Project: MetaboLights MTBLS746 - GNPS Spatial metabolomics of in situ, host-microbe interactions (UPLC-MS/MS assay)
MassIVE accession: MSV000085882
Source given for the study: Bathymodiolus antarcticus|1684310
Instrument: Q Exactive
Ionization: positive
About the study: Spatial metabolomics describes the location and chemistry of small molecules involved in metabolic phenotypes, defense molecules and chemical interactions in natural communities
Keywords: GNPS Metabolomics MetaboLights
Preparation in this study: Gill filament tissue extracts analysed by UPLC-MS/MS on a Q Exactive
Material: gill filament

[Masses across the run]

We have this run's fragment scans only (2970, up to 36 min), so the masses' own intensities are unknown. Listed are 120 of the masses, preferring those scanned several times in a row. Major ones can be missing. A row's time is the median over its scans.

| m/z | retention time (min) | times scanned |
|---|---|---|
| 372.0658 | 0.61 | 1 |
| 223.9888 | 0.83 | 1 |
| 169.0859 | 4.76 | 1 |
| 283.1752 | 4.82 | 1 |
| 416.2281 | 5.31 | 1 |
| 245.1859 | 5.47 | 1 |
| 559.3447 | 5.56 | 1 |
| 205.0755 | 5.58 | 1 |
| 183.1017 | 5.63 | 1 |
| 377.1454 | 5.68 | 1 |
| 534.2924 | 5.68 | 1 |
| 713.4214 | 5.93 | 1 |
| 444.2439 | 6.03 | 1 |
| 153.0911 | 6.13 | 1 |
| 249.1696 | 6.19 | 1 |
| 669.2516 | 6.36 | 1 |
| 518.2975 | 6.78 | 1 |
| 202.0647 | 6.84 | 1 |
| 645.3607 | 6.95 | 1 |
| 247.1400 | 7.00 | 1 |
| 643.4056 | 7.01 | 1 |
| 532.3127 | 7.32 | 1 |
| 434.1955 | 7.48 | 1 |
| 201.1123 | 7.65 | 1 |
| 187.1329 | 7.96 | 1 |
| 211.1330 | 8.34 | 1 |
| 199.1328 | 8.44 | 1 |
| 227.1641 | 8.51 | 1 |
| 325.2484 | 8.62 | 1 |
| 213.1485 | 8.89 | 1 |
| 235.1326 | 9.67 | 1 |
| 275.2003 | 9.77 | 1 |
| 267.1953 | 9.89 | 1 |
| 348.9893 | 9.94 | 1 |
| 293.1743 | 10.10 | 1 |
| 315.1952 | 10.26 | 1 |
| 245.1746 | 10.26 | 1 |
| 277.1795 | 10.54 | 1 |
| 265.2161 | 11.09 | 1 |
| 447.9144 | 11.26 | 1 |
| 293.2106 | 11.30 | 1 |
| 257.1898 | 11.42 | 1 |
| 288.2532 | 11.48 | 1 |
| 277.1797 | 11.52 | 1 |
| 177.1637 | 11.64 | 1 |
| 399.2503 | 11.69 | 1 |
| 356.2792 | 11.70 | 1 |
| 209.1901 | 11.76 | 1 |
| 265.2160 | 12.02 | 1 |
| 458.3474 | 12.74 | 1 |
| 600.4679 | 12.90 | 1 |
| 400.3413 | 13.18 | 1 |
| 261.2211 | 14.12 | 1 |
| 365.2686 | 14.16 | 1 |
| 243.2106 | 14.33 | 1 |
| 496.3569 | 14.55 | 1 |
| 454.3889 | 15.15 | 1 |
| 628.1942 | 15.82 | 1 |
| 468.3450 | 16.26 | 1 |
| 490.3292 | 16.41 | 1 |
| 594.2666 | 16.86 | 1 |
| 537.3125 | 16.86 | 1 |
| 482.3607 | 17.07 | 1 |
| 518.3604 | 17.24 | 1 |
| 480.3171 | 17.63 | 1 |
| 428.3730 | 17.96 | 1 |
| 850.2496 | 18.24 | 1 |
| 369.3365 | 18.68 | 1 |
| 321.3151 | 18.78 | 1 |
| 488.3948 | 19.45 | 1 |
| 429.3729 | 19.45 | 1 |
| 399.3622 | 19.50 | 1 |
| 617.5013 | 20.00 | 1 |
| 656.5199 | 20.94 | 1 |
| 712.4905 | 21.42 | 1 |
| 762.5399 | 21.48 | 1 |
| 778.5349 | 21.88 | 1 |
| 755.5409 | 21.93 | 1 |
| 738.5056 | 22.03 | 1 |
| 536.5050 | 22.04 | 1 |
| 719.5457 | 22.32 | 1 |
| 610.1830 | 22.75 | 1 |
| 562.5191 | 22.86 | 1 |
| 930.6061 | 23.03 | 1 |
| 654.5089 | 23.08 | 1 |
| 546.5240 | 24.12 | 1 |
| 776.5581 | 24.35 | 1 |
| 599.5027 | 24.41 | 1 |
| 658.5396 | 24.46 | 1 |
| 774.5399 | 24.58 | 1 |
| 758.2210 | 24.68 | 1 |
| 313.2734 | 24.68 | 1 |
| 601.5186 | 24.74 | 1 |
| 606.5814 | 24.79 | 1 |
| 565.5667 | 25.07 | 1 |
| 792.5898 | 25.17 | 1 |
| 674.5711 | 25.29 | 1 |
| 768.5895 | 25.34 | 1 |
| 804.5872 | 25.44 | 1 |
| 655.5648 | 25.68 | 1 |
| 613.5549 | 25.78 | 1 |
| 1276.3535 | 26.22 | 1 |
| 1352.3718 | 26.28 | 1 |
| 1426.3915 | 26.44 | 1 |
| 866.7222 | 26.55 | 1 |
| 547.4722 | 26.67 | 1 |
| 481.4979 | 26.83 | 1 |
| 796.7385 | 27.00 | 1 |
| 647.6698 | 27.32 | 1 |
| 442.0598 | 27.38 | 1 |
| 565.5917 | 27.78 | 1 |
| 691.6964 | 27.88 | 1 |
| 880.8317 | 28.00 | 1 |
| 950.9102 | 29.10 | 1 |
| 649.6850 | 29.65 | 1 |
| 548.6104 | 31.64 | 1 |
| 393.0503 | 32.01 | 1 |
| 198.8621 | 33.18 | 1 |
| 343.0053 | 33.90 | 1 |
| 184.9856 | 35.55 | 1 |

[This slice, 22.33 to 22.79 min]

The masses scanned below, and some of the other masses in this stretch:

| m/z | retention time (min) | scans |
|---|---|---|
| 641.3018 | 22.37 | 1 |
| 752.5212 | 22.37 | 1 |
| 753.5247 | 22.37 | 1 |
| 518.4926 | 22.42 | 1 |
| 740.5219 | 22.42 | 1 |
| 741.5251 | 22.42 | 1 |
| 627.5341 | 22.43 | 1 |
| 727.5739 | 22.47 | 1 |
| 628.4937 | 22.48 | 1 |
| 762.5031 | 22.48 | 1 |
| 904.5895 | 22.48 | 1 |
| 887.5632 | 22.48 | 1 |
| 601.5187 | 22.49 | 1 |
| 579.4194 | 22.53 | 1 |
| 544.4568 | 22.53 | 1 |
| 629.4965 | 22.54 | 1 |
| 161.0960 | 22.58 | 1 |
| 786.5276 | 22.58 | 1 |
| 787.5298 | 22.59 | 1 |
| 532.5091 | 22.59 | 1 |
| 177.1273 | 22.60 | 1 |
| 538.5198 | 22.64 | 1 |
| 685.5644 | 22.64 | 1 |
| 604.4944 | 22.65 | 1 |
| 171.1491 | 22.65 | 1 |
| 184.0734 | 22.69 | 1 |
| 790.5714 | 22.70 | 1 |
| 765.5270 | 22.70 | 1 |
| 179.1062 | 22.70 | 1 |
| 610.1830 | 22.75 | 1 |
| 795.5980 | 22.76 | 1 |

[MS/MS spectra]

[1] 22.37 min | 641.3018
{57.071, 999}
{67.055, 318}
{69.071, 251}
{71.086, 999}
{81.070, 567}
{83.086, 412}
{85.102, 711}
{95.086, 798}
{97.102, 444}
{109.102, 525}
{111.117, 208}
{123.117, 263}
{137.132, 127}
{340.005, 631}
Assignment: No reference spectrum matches. No formula scored well. Fragments with one fitting formula: 137.132 C10H17+, 123.117 C9H15+, 111.117 C8H15+, 109.102 C8H13+, 97.102 C7H13+, 95.086 C7H11+, 85.102 C6H13+, 83.086 C6H11+, 81.070 C6H9+, 71.086 C5H11+, 69.071 C5H9+, 67.055 C5H7+.

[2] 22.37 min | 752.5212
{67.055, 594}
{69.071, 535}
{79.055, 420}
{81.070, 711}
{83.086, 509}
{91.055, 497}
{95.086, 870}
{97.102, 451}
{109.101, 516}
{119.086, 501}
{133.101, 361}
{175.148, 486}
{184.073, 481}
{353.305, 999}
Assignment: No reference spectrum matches. No formula scored well. Fragments with one fitting formula: 133.101 C10H13+, 119.086 C9H11+, 109.101 C8H13+, 97.102 C7H13+, 95.086 C7H11+, 91.055 C7H7+, 83.086 C6H11+, 81.070 C6H9+, 79.055 C6H7+, 69.071 C5H9+. Often a marker: 91.055 (benzyl or tropylium); isomers are possible.

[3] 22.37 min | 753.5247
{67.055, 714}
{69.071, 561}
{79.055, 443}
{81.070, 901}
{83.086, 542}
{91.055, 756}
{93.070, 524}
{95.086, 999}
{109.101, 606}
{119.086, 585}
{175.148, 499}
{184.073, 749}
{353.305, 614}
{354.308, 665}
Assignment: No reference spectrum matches. No formula scored well. Fragments with one fitting formula: 119.086 C9H11+, 109.101 C8H13+, 95.086 C7H11+, 93.070 C7H9+, 91.055 C7H7+, 83.086 C6H11+, 81.070 C6H9+, 79.055 C6H7+, 69.071 C5H9+. Often a marker: 91.055 (benzyl or tropylium); isomers are possible.

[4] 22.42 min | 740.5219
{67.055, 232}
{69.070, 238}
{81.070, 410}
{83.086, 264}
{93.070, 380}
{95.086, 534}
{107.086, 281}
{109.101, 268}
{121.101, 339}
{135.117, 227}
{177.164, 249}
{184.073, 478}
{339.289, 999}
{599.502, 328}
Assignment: Tentative composition C41H75NO8P+. Confidence 0.78.
Assigned peaks: 184.073 = C5H15NO4P+ | 177.164 = C13H21+ | 135.117 = C10H15+ | 121.101 = C9H13+ | 109.101 = C8H13+ | 107.086 = C8H11+ | 95.086 = C7H11+ | 93.070 = C7H9+ | 83.086 = C6H11+ | 81.070 = C6H9+ | 69.070 = C5H9+ | 67.055 = C5H7+

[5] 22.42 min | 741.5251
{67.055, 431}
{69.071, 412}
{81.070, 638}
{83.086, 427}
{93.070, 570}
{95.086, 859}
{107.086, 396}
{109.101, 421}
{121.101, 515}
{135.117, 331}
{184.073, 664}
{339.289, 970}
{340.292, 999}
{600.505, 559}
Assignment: Tentative composition C41H75NO8P+. What was isolated is the M+1 isotope of that ion. Confidence 0.77.

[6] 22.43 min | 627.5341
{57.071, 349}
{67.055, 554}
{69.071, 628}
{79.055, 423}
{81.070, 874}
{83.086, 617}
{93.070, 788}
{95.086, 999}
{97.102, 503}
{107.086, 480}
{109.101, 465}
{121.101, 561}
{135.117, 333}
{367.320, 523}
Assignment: C41H71O4+; most likely C41H72O5 as [M+H-H2O]+. No structure assigned. Confidence 0.85. Class: Glycerolipids.
Assigned peaks: 135.117 = C10H15+ | 121.101 = C9H13+ | 109.101 = C8H13+ | 107.086 = C8H11+ | 97.102 = C7H13+ | 95.086 = C7H11+ | 93.070 = C7H9+ | 83.086 = C6H11+ | 81.070 = C6H9+ | 79.055 = C6H7+ | 69.071 = C5H9+ | 67.055 = C5H7+ | 57.071 = C4H9+

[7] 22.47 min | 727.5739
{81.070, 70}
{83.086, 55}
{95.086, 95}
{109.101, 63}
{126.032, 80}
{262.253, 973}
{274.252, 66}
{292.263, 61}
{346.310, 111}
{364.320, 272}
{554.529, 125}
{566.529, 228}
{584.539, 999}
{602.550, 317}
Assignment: Tentative composition C41H80N2O6P+.

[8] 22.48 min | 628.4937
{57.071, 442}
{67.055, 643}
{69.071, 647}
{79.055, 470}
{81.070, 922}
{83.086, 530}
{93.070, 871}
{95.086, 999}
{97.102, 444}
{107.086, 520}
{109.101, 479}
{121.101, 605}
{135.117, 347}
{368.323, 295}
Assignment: Tentative composition C39H66NO5+.
Assigned peaks: 135.117 = C10H15+ | 121.101 = C9H13+ | 109.101 = C8H13+ | 107.086 = C8H11+ | 97.102 = C7H13+ | 95.086 = C7H11+ | 93.070 = C7H9+ | 83.086 = C6H11+ | 81.070 = C6H9+ | 79.055 = C6H7+ | 69.071 = C5H9+ | 67.055 = C5H7+ | 57.071 = C4H9+

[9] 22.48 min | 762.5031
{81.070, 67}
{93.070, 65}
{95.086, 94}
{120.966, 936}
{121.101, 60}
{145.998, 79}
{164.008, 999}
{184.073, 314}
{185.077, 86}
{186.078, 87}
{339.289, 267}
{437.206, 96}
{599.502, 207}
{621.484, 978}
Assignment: Ion formula C41H74NNaO8P+; adduct and structure open.

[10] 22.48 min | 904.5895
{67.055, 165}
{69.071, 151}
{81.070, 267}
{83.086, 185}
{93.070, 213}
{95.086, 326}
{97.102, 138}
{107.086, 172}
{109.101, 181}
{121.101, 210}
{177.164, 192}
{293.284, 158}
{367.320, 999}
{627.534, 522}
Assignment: [M+NH4]+ of PI 38:4, C47H83O13P (rule-based lipid annotation).
Assigned peaks: 177.164 = C13H21+ | 121.101 = C9H13+ | 109.101 = C8H13+ | 107.086 = C8H11+ | 97.102 = C7H13+ | 95.086 = C7H11+ | 93.070 = C7H9+ | 83.086 = C6H11+ | 81.070 = C6H9+ | 69.071 = C5H9+ | 67.055 = C5H7+

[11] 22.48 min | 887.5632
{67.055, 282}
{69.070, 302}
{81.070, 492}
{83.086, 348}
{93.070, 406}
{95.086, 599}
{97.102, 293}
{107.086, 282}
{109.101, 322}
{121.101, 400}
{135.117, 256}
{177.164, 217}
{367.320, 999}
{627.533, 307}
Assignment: Elutes with scan 10, and together they fit one molecule, C47H83O13P, as [M+NH4]+ there and [M+H]+ here. That would make the ion C47H84O13P+.
Assigned peaks: 177.164 = C13H21+ | 135.117 = C10H15+ | 121.101 = C9H13+ | 109.101 = C8H13+ | 107.086 = C8H11+ | 97.102 = C7H13+ | 95.086 = C7H11+ | 93.070 = C7H9+ | 83.086 = C6H11+ | 81.070 = C6H9+ | 69.070 = C5H9+ | 67.055 = C5H7+

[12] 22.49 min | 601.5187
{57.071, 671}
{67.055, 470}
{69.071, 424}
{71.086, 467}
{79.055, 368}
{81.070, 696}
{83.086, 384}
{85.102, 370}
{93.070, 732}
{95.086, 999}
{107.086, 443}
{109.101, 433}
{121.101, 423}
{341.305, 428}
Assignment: C39H69O4+; most likely C39H70O5 as [M+H-H2O]+. No structure assigned. Confidence 0.87. Class: Glycerolipids.
Assigned peaks: 341.305 = C21H41O3+ | 121.101 = C9H13+ | 109.101 = C8H13+ | 107.086 = C8H11+ | 95.086 = C7H11+ | 93.070 = C7H9+ | 85.102 = C6H13+ | 83.086 = C6H11+ | 81.070 = C6H9+ | 79.055 = C6H7+ | 71.086 = C5H11+ | 69.071 = C5H9+ | 67.055 = C5H7+ | 57.071 = C4H9+

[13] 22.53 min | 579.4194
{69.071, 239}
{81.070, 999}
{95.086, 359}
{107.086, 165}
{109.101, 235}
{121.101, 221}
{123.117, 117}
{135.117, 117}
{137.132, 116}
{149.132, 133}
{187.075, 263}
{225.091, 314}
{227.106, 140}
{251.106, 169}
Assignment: Tentative composition C41H55O2+. Confidence 0.74.
Assigned peaks: 227.106 = C15H15O2+ | 225.091 = C15H13O2+ | 187.075 = C12H11O2+ | 149.132 = C11H17+ | 137.132 = C10H17+ | 135.117 = C10H15+ | 123.117 = C9H15+ | 121.101 = C9H13+ | 109.101 = C8H13+ | 107.086 = C8H11+ | 95.086 = C7H11+ | 81.070 = C6H9+ | 69.071 = C5H9+

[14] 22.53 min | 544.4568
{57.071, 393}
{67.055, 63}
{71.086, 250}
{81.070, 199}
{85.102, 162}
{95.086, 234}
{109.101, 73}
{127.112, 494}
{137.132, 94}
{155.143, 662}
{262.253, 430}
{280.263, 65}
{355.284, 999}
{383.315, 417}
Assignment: Ion formula C31H62NO6+; adduct and structure open. Confidence 1.00. Class: Glycerolipids.
Assigned peaks: 155.143 = C10H19O+ | 137.132 = C10H17+ | 127.112 = C8H15O+ | 109.101 = C8H13+ | 95.086 = C7H11+ | 85.102 = C6H13+ | 81.070 = C6H9+ | 71.086 = C5H11+ | 67.055 = C5H7+ | 57.071 = C4H9+

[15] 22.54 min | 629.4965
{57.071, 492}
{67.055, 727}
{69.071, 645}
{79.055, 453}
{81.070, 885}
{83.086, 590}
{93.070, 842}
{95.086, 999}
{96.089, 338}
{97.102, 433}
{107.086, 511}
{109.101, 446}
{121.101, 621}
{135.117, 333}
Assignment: Tentative composition C39H66NO5+.

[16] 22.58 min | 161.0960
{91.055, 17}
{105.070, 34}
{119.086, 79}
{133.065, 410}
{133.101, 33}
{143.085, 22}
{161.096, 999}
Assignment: Ion formula C11H13O+; adduct and structure open. Confidence 1.00.
Assigned peaks: 161.096 = C11H13O+ (precursor) | 143.085 = C11H11+ loss of H2O | 133.101 = C10H13+ loss of CO | 133.065 = C9H9O+ loss of C2H4 | 119.086 = C9H11+ loss of C2H2O | 105.070 = C8H9+ loss of C3H4O | 91.055 = C7H7+ loss of C4H6O

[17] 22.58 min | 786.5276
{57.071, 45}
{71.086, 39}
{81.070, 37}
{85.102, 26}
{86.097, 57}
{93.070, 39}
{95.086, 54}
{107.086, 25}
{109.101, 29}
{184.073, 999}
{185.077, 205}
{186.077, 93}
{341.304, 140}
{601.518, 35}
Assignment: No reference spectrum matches. No formula scored well. Fragments with one fitting formula: 95.086 C7H11+, 86.097 C5H12N+.

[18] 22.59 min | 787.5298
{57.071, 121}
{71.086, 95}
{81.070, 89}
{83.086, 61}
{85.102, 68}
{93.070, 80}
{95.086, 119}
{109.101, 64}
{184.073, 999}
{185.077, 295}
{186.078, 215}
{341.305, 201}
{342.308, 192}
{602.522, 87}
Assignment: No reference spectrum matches. No formula scored well. Fragments with one fitting formula: 109.101 C8H13+, 95.086 C7H11+, 93.070 C7H9+, 85.102 C6H13+, 83.086 C6H11+, 81.070 C6H9+, 71.086 C5H11+.

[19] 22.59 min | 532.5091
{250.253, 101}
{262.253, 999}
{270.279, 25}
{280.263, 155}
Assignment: Ion formula C35H66NO2+; adduct and structure open.

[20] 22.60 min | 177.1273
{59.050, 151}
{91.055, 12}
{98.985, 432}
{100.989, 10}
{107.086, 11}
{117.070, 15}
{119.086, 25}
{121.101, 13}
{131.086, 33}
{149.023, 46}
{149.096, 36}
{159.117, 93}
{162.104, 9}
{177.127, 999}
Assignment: Ion formula C12H17O+; adduct and structure open.

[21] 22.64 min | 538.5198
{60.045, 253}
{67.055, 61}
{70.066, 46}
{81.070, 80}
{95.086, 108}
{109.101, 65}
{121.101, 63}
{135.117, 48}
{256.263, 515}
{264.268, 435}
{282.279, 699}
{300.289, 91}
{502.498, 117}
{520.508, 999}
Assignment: Fragments are those of a ceramide. Mass fits Cer 18:1;O2/16:0, C34H67NO3, as [M+H]+.
Assigned peaks: 502.498 = C34H64NO+ loss of 2 H2O | 264.268 = C18H34N+ | 256.263 = C16H34NO+ | 135.117 = C10H15+ | 121.101 = C9H13+ | 109.101 = C8H13+ | 95.086 = C7H11+ | 81.070 = C6H9+ | 70.066 = C4H8N+ | 67.055 = C5H7+ | 60.045 = C2H6NO+

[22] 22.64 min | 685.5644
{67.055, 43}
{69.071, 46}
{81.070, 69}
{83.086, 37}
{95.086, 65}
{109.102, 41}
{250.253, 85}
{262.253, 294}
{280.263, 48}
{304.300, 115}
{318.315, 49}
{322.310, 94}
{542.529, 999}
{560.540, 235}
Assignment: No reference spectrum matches. No formula scored well. Fragments with one fitting formula: 95.086 C7H11+, 81.070 C6H9+.

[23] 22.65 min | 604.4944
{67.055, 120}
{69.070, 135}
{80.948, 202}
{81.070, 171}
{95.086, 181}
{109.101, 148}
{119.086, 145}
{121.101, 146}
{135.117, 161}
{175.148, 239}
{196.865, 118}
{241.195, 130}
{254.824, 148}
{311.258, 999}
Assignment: Ion formula C37H66NO5+; adduct and structure open. Confidence 1.00. Class: Glycerolipids.
Assigned peaks: 241.195 = C18H25+ | 175.148 = C13H19+ | 135.117 = C10H15+ | 121.101 = C9H13+ | 119.086 = C9H11+ | 109.101 = C8H13+ | 95.086 = C7H11+ | 81.070 = C6H9+ | 69.070 = C5H9+ | 67.055 = C5H7+

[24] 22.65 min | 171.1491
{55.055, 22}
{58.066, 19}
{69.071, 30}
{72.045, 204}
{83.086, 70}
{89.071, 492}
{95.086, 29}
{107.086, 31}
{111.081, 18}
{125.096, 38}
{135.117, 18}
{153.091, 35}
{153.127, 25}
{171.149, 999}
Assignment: [M+H]+ of C9H18N2O; a weak lead is 3-Cyclohexyl-1,1-dimethylurea, CN(C)C(=O)NC1CCCCC1 or something close to it. Confidence 0.55.
Chance of each structure for C9H18N2O [M+H]+: 3-Cyclohexyl-1,1-dimethylurea, CN(C)C(=O)NC1CCCCC1, p=0.32 | something else, p=0.68
Assigned peaks: 171.149 = C9H19N2O+ (precursor) | 125.096 = C8H13O+ loss of CH6N2 | 107.086 = C8H11+ | 95.086 = C7H11+ loss of C2H8N2O | 89.071 = C3H9N2O+ loss of C6H10 | 83.086 = C6H11+ loss of C3H8N2O | 72.045 = C3H6NO+ loss of C6H13N | 69.071 = C5H9+ | 55.055 = C4H7+

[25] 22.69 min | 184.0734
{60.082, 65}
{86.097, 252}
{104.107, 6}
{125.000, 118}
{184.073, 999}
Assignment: Ion formula C5H15NO4P+; adduct and structure open. Confidence 1.00.
Chance of each structure for C5H14NO4P [M]+: Phosphocholine, C[N+](C)(C)CCOP(=O)([O-])O, p=0.49 | something else, p=0.51
Assigned peaks: 184.073 = C5H15NO4P+ (precursor) | 125.000 = C2H6O4P+ loss of C3H9N | 86.097 = C5H12N+ loss of H3PO4 | 60.082 = C3H10N+

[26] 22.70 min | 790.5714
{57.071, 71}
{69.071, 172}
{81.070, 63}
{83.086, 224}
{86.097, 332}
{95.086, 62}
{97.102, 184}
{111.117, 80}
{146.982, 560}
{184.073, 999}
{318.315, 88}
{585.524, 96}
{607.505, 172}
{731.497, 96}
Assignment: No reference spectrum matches. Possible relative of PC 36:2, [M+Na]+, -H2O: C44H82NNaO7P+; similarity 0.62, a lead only. No formula scored well. Fragments with one fitting formula: 111.117 C8H15+, 97.102 C7H13+, 95.086 C7H11+, 86.097 C5H12N+, 83.086 C6H11+, 81.070 C6H9+, 69.071 C5H9+.

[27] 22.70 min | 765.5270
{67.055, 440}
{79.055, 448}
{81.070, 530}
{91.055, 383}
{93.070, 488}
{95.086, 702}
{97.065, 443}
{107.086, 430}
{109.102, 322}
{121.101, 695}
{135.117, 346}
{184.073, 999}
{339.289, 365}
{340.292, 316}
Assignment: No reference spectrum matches. No formula scored well. Fragments with one fitting formula: 135.117 C10H15+, 121.101 C9H13+, 109.102 C8H13+, 107.086 C8H11+, 97.065 C6H9O+, 95.086 C7H11+, 93.070 C7H9+, 91.055 C7H7+, 81.070 C6H9+, 79.055 C6H7+. Often a marker: 91.055 (benzyl or tropylium); isomers are possible.

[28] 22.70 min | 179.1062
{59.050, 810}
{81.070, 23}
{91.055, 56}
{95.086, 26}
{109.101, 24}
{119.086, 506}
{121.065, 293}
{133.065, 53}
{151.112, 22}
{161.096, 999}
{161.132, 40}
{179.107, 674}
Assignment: C11H15O2+; most likely C11H14O2 as [M+H]+. No structure assigned. Confidence 0.96. Class: Organooxygen compounds.
Chance of each structure for C11H14O2 [M+H]+: 1-[4-(2-hydroxypropan-2-yl)phenyl]ethanone, CC(=O)c1ccc(C(C)(C)O)cc1, p=0.31 | 1-[3-(2-hydroxypropan-2-yl)phenyl]ethanone, CC(=O)c1cccc(C(C)(C)O)c1, p=0.08 | something else, p=0.61
Assigned peaks: 179.107 = C11H15O2+ (precursor) | 161.096 = C11H13O+ loss of H2O | 133.065 = C9H9O+ loss of C2H6O | 121.065 = C8H9O+ loss of C3H6O | 119.086 = C9H11+ loss of C2H4O2 | 91.055 = C7H7+ loss of C4H8O2 | 59.050 = C3H7O+

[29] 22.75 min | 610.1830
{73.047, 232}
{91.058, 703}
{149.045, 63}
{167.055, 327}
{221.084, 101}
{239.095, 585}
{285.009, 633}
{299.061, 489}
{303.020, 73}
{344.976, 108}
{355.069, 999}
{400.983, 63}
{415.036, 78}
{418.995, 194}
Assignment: Reads as siloxane background ion. Confidence 0.95.

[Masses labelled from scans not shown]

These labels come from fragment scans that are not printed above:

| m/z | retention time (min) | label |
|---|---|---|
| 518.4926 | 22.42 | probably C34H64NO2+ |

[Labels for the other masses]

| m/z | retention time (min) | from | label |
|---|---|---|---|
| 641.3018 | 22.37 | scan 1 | unknown |
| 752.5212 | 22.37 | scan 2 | unknown |
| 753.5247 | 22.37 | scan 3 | unknown |
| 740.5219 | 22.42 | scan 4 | tentatively C41H75NO8P+ |
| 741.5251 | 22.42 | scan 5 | perhaps an isotope peak of C41H75NO8P+ |
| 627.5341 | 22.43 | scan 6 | probably C41H72O5 [M+H-H2O]+ |
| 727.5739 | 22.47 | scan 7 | tentatively C41H80N2O6P+ |
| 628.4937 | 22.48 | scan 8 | tentatively C39H66NO5+ |
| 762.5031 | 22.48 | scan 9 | probably C41H74NNaO8P+ |
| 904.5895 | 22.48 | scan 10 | PI 38:4, C47H83O13P [M+NH4]+ |
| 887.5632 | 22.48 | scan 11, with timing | probably [M+H]+ of the molecule that gives 904.5895 (PI 38:4) |
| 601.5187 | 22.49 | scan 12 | probably C39H70O5 [M+H-H2O]+ |
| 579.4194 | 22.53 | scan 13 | tentatively C41H55O2+ |
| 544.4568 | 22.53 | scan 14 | C31H62NO6+ |
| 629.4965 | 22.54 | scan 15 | perhaps an isotope peak of C39H66NO5+ |
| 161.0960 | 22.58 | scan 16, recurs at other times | C11H13O+ (perhaps background, or a peak's tail) |
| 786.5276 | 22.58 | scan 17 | unknown |
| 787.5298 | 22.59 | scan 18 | unknown |
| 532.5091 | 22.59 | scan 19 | probably C35H66NO2+ |
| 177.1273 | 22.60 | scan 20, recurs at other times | probably C12H17O+ (perhaps background, or a peak's tail) |
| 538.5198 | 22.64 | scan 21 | Cer 18:1;O2/16:0, C34H67NO3 [M+H]+ |
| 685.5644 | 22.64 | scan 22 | unknown |
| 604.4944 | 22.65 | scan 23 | C37H66NO5+ |
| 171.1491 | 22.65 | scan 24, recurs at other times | tentatively 3-Cyclohexyl-1,1-dimethylurea or an isomer, C9H18N2O [M+H]+ (perhaps background, or a peak's tail) |
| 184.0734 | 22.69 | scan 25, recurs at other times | C5H15NO4P+ (perhaps background, or a peak's tail) |
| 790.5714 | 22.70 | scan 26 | unknown |
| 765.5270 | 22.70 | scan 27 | unknown |
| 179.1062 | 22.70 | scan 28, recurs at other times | probably C11H14O2 [M+H]+ (perhaps background, or a peak's tail) |
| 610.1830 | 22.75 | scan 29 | probably a siloxane background ion |
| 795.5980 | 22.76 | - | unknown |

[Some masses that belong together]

- At 22.48 min, 2 masses probably come from one molecule, PI 38:4 (C47H83O13P): 904.5895 [M+NH4]+ and 887.5632 [M+H]+.